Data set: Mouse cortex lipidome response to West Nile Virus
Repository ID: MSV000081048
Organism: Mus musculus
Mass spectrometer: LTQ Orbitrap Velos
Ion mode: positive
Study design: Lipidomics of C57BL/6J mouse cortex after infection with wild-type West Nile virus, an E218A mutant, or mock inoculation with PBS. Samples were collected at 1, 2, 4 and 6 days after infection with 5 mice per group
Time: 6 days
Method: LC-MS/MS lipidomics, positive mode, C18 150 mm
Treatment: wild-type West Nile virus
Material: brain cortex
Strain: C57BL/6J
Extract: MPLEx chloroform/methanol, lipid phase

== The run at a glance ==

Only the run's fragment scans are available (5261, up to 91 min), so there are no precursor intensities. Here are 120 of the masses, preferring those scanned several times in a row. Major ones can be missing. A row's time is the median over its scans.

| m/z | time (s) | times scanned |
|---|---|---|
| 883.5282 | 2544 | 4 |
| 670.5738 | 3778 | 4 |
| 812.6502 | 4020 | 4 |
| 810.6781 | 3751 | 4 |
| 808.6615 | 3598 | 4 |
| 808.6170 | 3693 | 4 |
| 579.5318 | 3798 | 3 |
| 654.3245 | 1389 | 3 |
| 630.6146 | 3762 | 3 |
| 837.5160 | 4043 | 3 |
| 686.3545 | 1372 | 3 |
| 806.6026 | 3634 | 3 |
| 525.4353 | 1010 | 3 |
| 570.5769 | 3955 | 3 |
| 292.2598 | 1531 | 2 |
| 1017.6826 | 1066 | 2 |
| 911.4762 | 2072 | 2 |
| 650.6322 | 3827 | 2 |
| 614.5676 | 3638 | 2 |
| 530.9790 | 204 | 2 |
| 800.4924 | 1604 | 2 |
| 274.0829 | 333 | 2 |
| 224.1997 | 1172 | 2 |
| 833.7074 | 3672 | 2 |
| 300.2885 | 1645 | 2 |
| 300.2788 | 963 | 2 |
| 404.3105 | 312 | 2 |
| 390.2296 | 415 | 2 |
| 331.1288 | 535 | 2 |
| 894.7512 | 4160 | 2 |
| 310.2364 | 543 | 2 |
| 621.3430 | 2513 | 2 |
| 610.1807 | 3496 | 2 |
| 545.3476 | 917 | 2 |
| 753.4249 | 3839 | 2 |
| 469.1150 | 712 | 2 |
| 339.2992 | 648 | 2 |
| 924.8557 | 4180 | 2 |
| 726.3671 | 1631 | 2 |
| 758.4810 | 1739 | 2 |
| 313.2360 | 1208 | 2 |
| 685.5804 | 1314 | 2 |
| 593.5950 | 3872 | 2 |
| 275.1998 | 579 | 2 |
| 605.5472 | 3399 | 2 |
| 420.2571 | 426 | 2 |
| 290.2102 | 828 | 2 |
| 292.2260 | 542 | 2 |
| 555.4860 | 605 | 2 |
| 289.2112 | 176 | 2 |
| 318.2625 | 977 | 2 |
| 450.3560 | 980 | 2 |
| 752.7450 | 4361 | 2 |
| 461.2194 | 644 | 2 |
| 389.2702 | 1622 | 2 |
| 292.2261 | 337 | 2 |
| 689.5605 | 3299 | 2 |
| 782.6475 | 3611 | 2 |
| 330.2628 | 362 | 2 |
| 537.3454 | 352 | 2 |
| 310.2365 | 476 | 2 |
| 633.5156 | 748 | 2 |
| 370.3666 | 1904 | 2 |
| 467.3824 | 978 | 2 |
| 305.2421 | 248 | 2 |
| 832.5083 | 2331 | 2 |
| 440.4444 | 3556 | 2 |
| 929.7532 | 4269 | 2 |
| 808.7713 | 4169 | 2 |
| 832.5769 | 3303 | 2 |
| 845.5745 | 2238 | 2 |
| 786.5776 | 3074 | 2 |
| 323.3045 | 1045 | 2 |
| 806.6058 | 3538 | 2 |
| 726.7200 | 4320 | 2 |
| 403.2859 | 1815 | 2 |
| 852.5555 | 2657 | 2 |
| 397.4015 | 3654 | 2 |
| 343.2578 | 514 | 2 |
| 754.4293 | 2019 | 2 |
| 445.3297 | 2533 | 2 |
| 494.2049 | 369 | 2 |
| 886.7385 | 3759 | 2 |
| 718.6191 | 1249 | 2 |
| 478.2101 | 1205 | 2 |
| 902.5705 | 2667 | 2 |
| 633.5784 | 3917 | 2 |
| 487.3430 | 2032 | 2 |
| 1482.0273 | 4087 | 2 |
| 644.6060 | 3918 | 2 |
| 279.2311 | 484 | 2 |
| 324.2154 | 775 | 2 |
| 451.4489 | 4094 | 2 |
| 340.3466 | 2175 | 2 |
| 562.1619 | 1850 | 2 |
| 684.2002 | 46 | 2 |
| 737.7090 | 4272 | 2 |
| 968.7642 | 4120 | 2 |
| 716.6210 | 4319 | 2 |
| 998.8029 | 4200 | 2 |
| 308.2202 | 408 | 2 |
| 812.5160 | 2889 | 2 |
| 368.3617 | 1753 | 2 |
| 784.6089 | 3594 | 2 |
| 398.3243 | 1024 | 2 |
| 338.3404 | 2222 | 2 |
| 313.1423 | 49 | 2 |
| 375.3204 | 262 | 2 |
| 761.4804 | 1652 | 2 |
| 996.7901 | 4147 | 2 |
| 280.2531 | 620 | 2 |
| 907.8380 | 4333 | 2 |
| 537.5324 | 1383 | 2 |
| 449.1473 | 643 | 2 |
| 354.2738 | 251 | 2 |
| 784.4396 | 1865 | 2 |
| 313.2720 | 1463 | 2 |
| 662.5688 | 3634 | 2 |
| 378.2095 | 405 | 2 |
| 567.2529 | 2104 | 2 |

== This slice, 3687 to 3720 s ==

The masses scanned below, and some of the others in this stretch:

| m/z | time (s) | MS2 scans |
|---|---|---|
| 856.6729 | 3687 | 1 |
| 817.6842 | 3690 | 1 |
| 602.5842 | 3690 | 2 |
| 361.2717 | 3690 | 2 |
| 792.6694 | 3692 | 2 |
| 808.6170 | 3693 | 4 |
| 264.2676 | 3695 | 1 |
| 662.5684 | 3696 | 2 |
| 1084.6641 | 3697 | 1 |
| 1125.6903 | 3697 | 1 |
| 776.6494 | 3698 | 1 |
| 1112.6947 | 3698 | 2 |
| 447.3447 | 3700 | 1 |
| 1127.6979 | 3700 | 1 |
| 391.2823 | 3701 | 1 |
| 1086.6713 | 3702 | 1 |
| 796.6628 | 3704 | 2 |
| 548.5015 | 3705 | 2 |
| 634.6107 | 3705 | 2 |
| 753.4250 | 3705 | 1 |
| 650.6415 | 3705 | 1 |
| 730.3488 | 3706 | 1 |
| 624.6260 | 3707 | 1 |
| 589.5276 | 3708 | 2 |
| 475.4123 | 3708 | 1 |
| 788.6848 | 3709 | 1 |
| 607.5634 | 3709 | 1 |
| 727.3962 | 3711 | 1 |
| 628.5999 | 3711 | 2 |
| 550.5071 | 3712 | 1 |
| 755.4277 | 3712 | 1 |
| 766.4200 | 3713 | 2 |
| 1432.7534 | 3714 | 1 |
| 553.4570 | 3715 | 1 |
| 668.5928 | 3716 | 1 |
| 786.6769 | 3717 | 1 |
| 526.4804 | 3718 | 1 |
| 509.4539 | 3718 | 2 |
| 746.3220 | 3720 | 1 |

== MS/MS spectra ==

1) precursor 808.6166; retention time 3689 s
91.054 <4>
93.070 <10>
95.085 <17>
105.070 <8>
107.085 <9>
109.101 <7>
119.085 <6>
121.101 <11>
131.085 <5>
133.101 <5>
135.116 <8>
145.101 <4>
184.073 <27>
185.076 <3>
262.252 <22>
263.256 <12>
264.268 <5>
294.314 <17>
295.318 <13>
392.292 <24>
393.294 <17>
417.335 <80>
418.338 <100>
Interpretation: The ion is C47H87NO7P+. Likely class: Glycerophospholipids.
Peak assignments: 91.054 = C7H7+; 93.070 = C7H9+; 95.085 = C7H11+; 105.070 = C8H9+; 107.085 = C8H11+; 109.101 = C8H13+; 119.085 = C9H11+; 121.101 = C9H13+; 131.085 = C10H11+; 133.101 = C10H13+; 135.116 = C10H15+; 184.073 = C5H15NO4P+; 262.252 = C18H32N+; 264.268 = C18H34N+; 294.314 = C20H40N+; 392.292 = C20H43NO4P+; 417.335 = C27H45O3+

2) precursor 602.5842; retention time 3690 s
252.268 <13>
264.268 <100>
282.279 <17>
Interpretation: Level 3: Cer 18:1;O2/22:1 | C40H77NO3 | [M+H-H2O]+.
Peak assignments: 252.268 = C17H34N+; 264.268 = C18H34N+; 282.279 = C18H36NO+

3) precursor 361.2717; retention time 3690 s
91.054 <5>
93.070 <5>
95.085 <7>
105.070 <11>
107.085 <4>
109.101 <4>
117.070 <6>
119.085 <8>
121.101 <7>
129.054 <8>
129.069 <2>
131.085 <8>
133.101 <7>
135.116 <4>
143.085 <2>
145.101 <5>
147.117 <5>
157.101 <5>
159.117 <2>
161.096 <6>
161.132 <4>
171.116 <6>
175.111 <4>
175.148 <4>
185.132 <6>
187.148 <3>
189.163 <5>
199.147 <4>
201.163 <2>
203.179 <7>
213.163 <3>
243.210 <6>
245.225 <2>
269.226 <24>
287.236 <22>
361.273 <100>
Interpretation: The ion is C23H37O3+.
Peak assignments: 91.054 = C7H7+; 93.070 = C7H9+; 95.085 = C7H11+; 105.070 = C8H9+; 107.085 = C8H11+; 109.101 = C8H13+; 117.070 = C9H9+; 119.085 = C9H11+; 121.101 = C9H13+; 129.054 = C6H9O3+; 129.069 = C10H9+; 131.085 = C10H11+; 133.101 = C10H13+; 135.116 = C10H15+; 143.085 = C11H11+; 145.101 = C11H13+; 147.117 = C11H15+; 157.101 = C12H13+; 159.117 = C12H15+; 161.096 = C11H13O+; 161.132 = C12H17+; 171.116 = C13H15+; 175.111 = C12H15O+; 175.148 = C13H19+; 185.132 = C14H17+; 187.148 = C14H19+; 189.163 = C14H21+; 199.147 = C15H19+; 201.163 = C15H21+; 203.179 = C15H23+; 213.163 = C16H21+; 243.210 = C18H27+; 245.225 = C18H29+; 269.226 = C20H29+ loss of C3H8O3; 287.236 = C20H31O+ loss of C3H6O2; 361.273 = C23H37O3+ precursor

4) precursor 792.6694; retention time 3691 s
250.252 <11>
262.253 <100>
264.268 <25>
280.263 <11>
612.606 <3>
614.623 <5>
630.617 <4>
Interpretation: Tentatively the lipid HexCer 42:2;O2 (C48H91NO8, [M+H-H2O]+).
Peak assignments: 250.252 = C17H32N+; 262.253 = C18H32N+; 264.268 = C18H34N+; 280.263 = C18H34NO+; 614.623 = C42H80NO+

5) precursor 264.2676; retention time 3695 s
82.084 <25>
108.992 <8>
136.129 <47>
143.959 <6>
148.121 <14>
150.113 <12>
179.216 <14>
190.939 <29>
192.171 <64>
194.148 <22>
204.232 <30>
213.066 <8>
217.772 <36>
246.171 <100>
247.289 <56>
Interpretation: Ion formula probably C18H34N+. This ion alone may not settle the call.

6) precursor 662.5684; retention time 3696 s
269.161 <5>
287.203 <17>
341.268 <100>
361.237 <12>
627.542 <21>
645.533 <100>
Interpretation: Ion formula probably C41H76NO5+. This scan alone may not settle the call.

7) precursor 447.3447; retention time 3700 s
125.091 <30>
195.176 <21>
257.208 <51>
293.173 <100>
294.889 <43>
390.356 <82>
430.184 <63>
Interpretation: Ion C28H47O4+, likely [M+H]+ of C28H46O4; structure open.

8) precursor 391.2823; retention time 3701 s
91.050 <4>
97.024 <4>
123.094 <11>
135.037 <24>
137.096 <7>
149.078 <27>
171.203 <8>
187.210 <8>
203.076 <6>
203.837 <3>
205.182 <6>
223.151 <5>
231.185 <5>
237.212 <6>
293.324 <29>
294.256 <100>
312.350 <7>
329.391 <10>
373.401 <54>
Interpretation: Ion formula probably C24H39O4+. This scan alone may not settle the call.

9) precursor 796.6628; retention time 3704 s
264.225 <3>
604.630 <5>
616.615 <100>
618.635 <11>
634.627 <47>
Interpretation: Ion C47H90NO8+, likely [M+H]+ of C47H89NO8; structure open. This scan alone may not settle the call.
Peak assignments: 634.627 = C45H80N+

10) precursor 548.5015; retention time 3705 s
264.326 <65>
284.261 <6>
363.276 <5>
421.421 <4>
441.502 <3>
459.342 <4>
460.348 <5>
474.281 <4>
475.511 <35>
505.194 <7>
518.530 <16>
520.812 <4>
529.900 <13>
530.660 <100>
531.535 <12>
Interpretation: Ion formula probably C35H66NO3+. This scan alone may not settle the call. Much of the strong signal is not assigned to this ion.

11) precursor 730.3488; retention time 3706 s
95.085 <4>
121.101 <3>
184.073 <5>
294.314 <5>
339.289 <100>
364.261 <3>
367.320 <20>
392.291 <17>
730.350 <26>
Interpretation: Tentative formulas, best first: C31H56NO18+, score 0.09.

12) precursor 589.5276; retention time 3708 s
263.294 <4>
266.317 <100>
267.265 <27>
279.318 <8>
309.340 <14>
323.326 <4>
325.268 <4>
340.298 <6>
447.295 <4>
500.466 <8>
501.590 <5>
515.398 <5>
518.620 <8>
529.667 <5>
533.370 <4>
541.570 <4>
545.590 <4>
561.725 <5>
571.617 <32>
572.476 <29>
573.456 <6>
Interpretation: Ion formula probably C37H69N2O3+. This ion alone may not settle the call.

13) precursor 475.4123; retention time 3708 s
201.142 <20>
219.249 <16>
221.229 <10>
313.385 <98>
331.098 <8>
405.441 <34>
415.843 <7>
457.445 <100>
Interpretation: Ion formula probably C31H55O3+. This scan alone may not settle the call.

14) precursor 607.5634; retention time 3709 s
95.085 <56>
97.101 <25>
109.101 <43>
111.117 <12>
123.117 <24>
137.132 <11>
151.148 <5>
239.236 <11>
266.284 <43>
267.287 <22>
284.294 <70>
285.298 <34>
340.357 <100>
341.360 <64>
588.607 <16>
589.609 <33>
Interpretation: By mass alone: 137.132 C10H17+, 123.117 C9H15+, 111.117 C8H15+, 109.101 C8H13+, 97.101 C7H13+, 95.085 C7H11+.

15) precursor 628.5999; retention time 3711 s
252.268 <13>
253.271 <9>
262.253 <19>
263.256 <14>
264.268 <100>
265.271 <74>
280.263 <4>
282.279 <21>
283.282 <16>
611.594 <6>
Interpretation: Level 3: Cer 18:1;O2/24:2 | C42H79NO3 | [M+H-H2O]+.
Peak assignments: 252.268 = C17H34N+; 262.253 = C18H32N+; 264.268 = C18H34N+; 280.263 = C18H34NO+; 282.279 = C18H36NO+

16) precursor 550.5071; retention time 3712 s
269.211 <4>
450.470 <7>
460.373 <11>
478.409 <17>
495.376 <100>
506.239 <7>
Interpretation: Ion formula probably C35H66NO3+. What was isolated is the M+2 isotope of that ion.

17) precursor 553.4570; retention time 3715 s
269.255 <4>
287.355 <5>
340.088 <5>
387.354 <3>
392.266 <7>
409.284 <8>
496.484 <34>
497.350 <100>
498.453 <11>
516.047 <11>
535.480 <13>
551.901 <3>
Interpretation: Ion formula probably C35H62NaO3+. This ion alone may not settle the call.

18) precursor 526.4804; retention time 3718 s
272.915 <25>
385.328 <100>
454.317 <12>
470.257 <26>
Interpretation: Ion formula probably C32H64NO4+. This scan alone may not settle the call.

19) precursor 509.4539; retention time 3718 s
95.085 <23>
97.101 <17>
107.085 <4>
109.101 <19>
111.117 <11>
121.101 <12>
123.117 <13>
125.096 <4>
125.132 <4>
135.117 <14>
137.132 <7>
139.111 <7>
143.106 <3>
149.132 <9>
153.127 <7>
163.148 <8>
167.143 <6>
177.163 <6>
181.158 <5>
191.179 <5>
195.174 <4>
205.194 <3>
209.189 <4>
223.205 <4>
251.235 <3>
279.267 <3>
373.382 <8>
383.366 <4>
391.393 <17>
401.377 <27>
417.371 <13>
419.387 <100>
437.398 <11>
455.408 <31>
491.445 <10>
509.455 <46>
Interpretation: The ion is C32H61O4+.
Peak assignments: 95.085 = C7H11+; 97.101 = C7H13+; 107.085 = C8H11+; 109.101 = C8H13+; 111.117 = C8H15+; 121.101 = C9H13+; 123.117 = C9H15+; 125.096 = C8H13O+; 135.117 = C10H15+; 137.132 = C10H17+; 139.111 = C9H15O+; 149.132 = C11H17+; 153.127 = C10H17O+; 163.148 = C12H19+; 167.143 = C11H19O+; 177.163 = C13H21+; 181.158 = C12H21O+; 191.179 = C14H23+; 195.174 = C13H23O+; 209.189 = C14H25O+; 373.382 = C27H49+; 391.393 = C27H51O+; 419.387 = C28H51O2+ loss of C4H10O2; 437.398 = C28H53O3+ loss of C4H8O; 455.408 = C28H55O4+ loss of C4H6; 491.445 = C32H59O3+ loss of H2O; 509.455 = C32H61O4+ precursor

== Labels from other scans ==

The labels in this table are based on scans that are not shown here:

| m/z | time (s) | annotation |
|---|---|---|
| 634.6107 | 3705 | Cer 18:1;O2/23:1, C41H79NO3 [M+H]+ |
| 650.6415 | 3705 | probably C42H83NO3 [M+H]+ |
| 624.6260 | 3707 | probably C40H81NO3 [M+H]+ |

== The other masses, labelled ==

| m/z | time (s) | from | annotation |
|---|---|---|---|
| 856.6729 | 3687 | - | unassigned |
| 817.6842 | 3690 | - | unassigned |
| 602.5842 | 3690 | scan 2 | Cer 18:1;O2/22:1, C40H77NO3 [M+H-H2O]+ |
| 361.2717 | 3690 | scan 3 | C23H37O3+ |
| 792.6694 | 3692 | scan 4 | tentatively HexCer 42:2;O2, C48H91NO8 [M+H-H2O]+ |
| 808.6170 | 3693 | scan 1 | C47H87NO7P+ |
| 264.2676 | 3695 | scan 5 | tentatively C18H34N+ |
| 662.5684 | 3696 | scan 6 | tentatively C41H76NO5+ |
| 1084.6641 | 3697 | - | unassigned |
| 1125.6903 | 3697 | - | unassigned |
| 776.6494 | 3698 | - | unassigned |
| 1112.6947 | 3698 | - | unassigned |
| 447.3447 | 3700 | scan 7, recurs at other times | probably C28H46O4 [M+H]+ (perhaps background, or a peak's tail) |
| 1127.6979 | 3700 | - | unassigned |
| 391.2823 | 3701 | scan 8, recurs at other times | tentatively C24H39O4+ (perhaps background, or a peak's tail) |
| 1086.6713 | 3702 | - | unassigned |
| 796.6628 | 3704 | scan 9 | probably C47H89NO8 [M+H]+ |
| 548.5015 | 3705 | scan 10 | tentatively C35H66NO3+ (the spectrum may be mixed) |
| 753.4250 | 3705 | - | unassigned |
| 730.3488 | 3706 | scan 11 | unassigned |
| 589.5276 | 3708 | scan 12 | tentatively C37H69N2O3+ |
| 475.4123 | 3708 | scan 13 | tentatively C31H55O3+ |
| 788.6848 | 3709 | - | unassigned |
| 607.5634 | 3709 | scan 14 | unassigned |
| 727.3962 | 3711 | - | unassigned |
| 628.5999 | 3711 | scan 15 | Cer 18:1;O2/24:2, C42H79NO3 [M+H-H2O]+ |
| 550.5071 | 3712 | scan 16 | perhaps an isotope peak of C35H66NO3+ |
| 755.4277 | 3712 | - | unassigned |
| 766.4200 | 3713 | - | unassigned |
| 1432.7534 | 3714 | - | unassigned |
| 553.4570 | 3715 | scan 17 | tentatively C35H62NaO3+ |
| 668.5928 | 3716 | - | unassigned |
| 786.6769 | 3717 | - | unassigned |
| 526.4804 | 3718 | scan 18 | tentatively C32H64NO4+ |
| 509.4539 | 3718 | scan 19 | C32H61O4+ |
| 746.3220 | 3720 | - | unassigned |